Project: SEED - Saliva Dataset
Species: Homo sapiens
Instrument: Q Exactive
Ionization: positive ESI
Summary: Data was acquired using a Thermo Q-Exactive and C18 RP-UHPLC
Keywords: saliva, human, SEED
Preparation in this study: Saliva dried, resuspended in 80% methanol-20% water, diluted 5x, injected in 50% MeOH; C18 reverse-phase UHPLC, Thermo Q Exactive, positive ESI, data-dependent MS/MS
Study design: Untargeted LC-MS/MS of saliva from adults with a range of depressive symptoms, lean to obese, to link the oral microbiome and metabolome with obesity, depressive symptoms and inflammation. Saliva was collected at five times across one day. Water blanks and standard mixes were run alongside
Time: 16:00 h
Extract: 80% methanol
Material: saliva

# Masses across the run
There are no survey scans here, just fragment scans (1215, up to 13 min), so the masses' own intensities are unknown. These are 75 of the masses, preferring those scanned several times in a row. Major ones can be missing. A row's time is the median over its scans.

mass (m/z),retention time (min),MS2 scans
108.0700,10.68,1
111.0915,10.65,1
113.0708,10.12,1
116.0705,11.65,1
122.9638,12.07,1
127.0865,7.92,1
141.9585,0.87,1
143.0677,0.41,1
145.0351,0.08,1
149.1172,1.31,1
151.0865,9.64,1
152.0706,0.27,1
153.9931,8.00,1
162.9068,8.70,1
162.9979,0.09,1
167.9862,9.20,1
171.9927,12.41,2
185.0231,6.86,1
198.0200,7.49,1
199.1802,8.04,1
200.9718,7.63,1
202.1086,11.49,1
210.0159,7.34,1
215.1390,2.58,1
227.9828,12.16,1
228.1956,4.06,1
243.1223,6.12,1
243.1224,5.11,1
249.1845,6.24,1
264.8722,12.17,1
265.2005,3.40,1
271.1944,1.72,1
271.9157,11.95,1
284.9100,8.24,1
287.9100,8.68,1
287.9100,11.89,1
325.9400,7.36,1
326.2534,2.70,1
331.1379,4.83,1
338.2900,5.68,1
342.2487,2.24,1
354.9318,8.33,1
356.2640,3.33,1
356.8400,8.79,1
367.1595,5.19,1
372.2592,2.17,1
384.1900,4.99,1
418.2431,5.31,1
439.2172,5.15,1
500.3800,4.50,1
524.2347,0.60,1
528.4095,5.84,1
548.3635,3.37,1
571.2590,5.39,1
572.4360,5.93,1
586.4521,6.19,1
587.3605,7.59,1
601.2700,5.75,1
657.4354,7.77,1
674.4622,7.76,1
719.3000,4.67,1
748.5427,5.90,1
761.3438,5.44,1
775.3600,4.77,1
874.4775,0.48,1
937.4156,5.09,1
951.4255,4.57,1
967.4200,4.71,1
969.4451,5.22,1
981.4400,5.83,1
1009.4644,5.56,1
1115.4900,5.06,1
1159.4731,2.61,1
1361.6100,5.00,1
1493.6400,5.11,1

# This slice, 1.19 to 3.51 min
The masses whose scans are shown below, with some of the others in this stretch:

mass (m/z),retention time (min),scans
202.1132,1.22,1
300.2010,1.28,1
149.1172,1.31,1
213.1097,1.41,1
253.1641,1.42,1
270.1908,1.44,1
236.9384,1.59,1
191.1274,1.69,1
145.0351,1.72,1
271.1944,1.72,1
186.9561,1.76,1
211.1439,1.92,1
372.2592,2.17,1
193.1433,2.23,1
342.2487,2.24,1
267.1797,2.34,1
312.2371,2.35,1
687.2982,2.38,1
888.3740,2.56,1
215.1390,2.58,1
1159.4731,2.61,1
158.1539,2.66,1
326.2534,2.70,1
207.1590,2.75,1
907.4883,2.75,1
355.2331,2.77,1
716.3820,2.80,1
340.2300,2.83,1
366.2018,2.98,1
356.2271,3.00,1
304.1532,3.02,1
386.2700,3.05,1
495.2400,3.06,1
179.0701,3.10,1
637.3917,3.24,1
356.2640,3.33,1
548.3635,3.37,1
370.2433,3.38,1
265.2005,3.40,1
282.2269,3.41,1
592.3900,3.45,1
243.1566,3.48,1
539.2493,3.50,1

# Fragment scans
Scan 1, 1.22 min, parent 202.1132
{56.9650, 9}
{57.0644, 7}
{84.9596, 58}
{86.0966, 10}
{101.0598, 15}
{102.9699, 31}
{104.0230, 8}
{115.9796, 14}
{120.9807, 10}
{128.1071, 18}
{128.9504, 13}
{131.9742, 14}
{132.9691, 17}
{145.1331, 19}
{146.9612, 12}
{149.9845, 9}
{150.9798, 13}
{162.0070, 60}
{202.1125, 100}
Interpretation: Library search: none. Formula: undetermined. Fragments with one fitting formula: 128.1071 C7H14NO+.

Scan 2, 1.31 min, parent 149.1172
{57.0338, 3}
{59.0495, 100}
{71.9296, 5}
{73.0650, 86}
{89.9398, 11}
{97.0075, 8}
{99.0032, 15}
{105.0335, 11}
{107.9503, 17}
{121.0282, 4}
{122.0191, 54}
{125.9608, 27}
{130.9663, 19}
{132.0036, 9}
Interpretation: C7H17O3+; most likely C7H16O3 as [M+H]+. No structure assigned. Confidence 0.94. Class: Organooxygen compounds.
Peak formulas, by exact mass: 59.0495 = C3H7O+ (loss of C4H10O2); 73.0650 = C4H9O+ (loss of C3H8O2)

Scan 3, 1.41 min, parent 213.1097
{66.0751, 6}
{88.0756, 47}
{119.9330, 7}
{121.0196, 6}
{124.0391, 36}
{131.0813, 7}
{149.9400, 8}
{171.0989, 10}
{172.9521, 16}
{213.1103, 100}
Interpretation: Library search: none. Formula: undetermined. Neutral losses: C2H2O to 171.0989. Fragments with one fitting formula: 88.0756 C4H10NO+.

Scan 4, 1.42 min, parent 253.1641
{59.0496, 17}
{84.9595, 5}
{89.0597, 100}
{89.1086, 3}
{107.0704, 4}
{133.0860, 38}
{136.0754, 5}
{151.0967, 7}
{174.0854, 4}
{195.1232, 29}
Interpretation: C11H25O6+; most likely C11H24O6 as [M+H]+. No structure assigned. Confidence 0.99. Class: Organooxygen compounds.
Peak formulas, by exact mass: 59.0496 = C3H7O+; 89.0597 = C4H9O2+; 133.0860 = C6H13O3+; 151.0967 = C6H15O4+; 195.1232 = C8H19O5+ (loss of C3H6O)
Ranked candidates for C11H24O6 [M+H]+: CC(CO)OCCOCCOCCOCCO (in silico) 0.11; none of these 0.89

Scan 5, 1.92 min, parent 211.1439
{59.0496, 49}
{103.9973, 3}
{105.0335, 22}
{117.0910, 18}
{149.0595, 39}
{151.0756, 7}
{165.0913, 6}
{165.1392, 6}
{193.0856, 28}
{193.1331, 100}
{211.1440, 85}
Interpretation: C11H19N2O2+; most likely C11H18N2O2 as [M+H]+. No structure assigned. Confidence 0.92.
Peak formulas, by exact mass: 59.0496 = C3H7O+; 105.0335 = C7H5O+; 117.0910 = C6H13O2+ (loss of C5H6N2); 151.0756 = C9H11O2+ (loss of C2H8N2); 165.0913 = C10H13O2+ (loss of CH6N2); 165.1392 = C10H17N2+ (loss of CH2O2); 193.1331 = C11H17N2O+ (loss of H2O); 211.1440 = C11H19N2O2+ precursor
Ranked candidates for C11H18N2O2 [M+H]+: 8-(1H-imidazol-5-yl)octanoic acid, O=C(O)CCCCCCCc1cnc[nH]1 0.38; none of these 0.62

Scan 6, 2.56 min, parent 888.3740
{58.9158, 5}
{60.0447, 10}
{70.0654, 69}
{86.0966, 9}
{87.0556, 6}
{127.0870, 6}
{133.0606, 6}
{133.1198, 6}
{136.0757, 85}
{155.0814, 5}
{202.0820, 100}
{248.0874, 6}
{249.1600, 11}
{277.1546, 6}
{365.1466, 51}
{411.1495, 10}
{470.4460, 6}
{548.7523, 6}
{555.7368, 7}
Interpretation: C39H54N9O15+; most likely C39H53N9O15 as [M+H]+. No structure assigned. Confidence 0.77.
Peak formulas, by exact mass: 60.0447 = C2H6NO+; 70.0654 = C4H8N+; 86.0966 = C5H12N+; 87.0556 = C3H7N2O+; 127.0870 = C6H11N2O+; 133.0606 = C4H9N2O3+; 136.0757 = C8H10NO+; 155.0814 = C7H11N2O2+; 202.0820 = C7H12N3O4+; 248.0874 = C8H14N3O6+; 249.1600 = C14H21N2O2+; 277.1546 = C15H21N2O3+

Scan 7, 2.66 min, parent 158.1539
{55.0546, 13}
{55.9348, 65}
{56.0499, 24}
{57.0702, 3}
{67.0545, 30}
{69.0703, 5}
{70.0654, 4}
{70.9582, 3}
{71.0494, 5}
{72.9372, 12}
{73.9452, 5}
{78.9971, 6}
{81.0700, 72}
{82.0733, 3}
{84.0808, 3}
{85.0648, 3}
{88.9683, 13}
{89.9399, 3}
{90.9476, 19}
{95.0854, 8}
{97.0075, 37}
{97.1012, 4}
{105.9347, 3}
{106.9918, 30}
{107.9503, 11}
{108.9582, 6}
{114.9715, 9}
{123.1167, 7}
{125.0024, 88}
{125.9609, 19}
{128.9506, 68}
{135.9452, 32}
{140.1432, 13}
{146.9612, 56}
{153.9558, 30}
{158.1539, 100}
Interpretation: Ion formula C9H20NO+; adduct and structure open. A better scan would help confirm this. Some main peaks are unassigned, so the spectrum may be mixed.

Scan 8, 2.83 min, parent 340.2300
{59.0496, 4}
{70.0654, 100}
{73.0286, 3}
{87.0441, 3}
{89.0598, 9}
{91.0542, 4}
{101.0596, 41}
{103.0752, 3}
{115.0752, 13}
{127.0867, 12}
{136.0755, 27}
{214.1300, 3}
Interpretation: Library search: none. Tentative formulas, best first: C19H34NO2S+, score 0.30. Fragments with one fitting formula: 127.0867 C6H11N2O+, 101.0596 C5H9O2+, 89.0598 C4H9O2+, 70.0654 C4H8N+. Often a marker: 70.0654 (proline immonium); isomers are possible.

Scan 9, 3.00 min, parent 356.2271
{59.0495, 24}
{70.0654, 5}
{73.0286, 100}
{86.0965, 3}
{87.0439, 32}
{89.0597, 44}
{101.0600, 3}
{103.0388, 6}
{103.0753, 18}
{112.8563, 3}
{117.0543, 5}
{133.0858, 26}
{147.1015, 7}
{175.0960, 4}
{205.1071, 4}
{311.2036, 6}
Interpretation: C15H34NO8+; most likely C15H30O8 as [M+NH4]+. No structure assigned. Confidence 0.78.
Peak formulas, by exact mass: 59.0495 = C3H7O+; 73.0286 = C3H5O2+; 87.0439 = C4H7O2+; 89.0597 = C4H9O2+; 103.0388 = C4H7O3+; 103.0753 = C5H11O2+; 117.0543 = C5H9O3+; 133.0858 = C6H13O3+; 147.1015 = C7H15O3+
Ranked candidates for C15H30O8 [M+NH4]+: COCCOCCOCCOCCOCCOCCC(=O)OC 0.08; COCCOCCOCCOCCOCCOCCOCC=O 0.03; none of these 0.89

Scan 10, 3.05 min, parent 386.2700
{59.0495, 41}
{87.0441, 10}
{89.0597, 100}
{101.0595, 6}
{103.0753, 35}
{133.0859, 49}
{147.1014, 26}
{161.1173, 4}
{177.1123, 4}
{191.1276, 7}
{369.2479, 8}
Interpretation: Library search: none. Formula: undetermined. Fragments with one fitting formula: 133.0859 C6H13O3+, 103.0753 C5H11O2+, 89.0597 C4H9O2+, 87.0441 C4H7O2+, 59.0495 C3H7O+. Often a marker: 133.0859 (polyethylene glycol unit), 89.0597 (polyethylene glycol unit); isomers are possible.

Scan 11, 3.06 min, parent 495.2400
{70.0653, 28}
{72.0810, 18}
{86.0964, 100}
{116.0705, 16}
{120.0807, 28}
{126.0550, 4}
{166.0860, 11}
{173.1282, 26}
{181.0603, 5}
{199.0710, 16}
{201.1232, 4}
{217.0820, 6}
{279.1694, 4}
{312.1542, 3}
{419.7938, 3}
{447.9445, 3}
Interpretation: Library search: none. Formula: undetermined. Fragments with one fitting formula: 120.0807 C8H10N+, 116.0705 C5H10NO2+, 86.0964 C5H12N+, 72.0810 C4H10N+, 70.0653 C4H8N+. Often a marker: 120.0807 (phenylalanine immonium), 86.0964 (leucine or isoleucine immonium), 70.0653 (proline immonium); isomers are possible.

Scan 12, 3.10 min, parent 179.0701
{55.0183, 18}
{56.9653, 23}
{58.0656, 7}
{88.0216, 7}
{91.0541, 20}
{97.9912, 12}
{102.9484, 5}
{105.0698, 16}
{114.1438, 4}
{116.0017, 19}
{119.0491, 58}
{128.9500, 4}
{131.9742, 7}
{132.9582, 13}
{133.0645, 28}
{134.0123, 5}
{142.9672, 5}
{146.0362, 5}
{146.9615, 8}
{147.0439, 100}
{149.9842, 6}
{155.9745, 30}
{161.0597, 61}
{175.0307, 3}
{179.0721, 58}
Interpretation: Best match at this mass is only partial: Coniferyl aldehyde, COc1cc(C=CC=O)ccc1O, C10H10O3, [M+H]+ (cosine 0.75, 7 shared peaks). Tentative formulas, best first: C10H11O3+, score 0.97. Top candidate: [M+H]+ of C10H10O3. If C10H11O3+: peaks explained: 161.0597 C10H9O2+, 147.0439 C9H7O2+, 133.0645 C9H9O+, 119.0491 C8H7O+, 105.0698 C8H9+, 91.0541 C7H7+, 55.0183 C3H3O+. Neutral losses: H2O to 161.0597, CH4O to 147.0439, CH2O2 to 133.0645, C2H4O2 to 119.0491.

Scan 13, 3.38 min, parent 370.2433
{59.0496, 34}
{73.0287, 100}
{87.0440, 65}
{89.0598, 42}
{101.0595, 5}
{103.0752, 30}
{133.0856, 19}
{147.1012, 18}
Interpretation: Tentative composition C16H36NO8+. The call may need more than this one scan. Confidence 0.60.
Peak formulas, by exact mass: 59.0496 = C3H7O+; 73.0287 = C3H5O2+; 87.0440 = C4H7O2+; 89.0598 = C4H9O2+; 101.0595 = C5H9O2+; 103.0752 = C5H11O2+; 133.0856 = C6H13O3+; 147.1012 = C7H15O3+

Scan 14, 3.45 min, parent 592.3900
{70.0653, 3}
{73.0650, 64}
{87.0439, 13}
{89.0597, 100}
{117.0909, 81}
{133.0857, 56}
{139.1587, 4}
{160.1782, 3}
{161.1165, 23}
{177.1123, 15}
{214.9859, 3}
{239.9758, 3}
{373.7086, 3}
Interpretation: [M+NH4]+ of C26H54O13; best candidate, uncertain: CCOCCOCCOCCOCCOCCOCCOCCOCCOCCOCCOCCOCCO. Confidence 0.62. Class: Organooxygen compounds.
Peak formulas, by exact mass: 73.0650 = C4H9O+; 87.0439 = C4H7O2+; 89.0597 = C4H9O2+; 117.0909 = C6H13O2+; 133.0857 = C6H13O3+; 161.1165 = C8H17O3+; 177.1123 = C8H17O4+
Ranked candidates for C26H54O13 [M+NH4]+: CCOCCOCCOCCOCCOCCOCCOCCOCCOCCOCCOCCOCCO 0.62; none of these 0.38

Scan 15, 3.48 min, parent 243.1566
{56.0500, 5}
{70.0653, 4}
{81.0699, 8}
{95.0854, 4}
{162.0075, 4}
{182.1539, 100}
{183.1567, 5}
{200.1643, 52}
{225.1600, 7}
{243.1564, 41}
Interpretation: Tentative composition C11H24NaO4+. Another ion of the same compound would help confirm this. Some main peaks are unassigned, so the spectrum may be mixed.

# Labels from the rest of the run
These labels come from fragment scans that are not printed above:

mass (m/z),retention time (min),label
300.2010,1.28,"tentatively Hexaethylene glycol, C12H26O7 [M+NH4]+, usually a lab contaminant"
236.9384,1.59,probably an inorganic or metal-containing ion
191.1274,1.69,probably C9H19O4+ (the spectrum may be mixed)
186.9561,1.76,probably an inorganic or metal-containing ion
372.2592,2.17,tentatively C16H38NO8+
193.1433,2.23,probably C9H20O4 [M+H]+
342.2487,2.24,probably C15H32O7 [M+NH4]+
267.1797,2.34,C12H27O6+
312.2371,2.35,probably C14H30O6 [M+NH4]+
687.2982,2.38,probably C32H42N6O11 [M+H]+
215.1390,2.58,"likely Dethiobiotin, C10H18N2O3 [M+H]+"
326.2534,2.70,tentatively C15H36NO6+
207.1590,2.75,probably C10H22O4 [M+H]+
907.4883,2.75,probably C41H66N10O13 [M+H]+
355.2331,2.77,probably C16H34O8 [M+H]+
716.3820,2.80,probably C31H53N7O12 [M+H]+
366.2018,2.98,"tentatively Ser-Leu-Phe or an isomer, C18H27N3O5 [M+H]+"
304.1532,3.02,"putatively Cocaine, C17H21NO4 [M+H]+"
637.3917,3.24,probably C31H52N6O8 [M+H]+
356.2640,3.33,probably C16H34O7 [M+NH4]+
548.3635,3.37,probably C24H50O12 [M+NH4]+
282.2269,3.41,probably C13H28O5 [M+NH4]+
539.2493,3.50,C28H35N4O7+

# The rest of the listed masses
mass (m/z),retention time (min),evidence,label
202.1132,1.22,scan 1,unknown
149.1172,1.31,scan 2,probably C7H16O3 [M+H]+
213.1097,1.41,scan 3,unknown
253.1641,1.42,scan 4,probably C11H24O6 [M+H]+
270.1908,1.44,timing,probably [M+NH4]+ of the molecule that gives 253.1641 (C11H24O6)
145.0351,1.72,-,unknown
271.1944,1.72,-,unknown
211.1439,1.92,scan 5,probably C11H18N2O2 [M+H]+
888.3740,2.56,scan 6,probably C39H53N9O15 [M+H]+
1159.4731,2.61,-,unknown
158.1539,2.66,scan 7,probably C9H20NO+ (the spectrum may be mixed)
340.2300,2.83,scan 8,unknown
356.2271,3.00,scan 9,probably C15H30O8 [M+NH4]+
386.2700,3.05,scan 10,unknown
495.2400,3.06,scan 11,unknown
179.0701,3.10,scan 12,unknown
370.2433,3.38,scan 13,tentatively C16H36NO8+
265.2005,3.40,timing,probably [M+H]+ of the molecule that gives 282.2269 (C13H28O5)
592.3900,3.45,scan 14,"tentatively CCOCCOCCOCCOCCOCCOCCOCCOCCOCCOCCOCCOCCO, C26H54O13 [M+NH4]+, usually a lab contaminant"
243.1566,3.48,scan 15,tentatively C11H24NaO4+ (the spectrum may be mixed)

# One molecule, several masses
- At 1.42 min, 2 masses probably come from one molecule, C11H24O6: 253.1641 [M+H]+ and 270.1908 [M+NH4]+.
- At 3.41 min, 2 masses probably come from one molecule, C13H28O5: 282.2269 [M+NH4]+ and 265.2005 [M+H]+.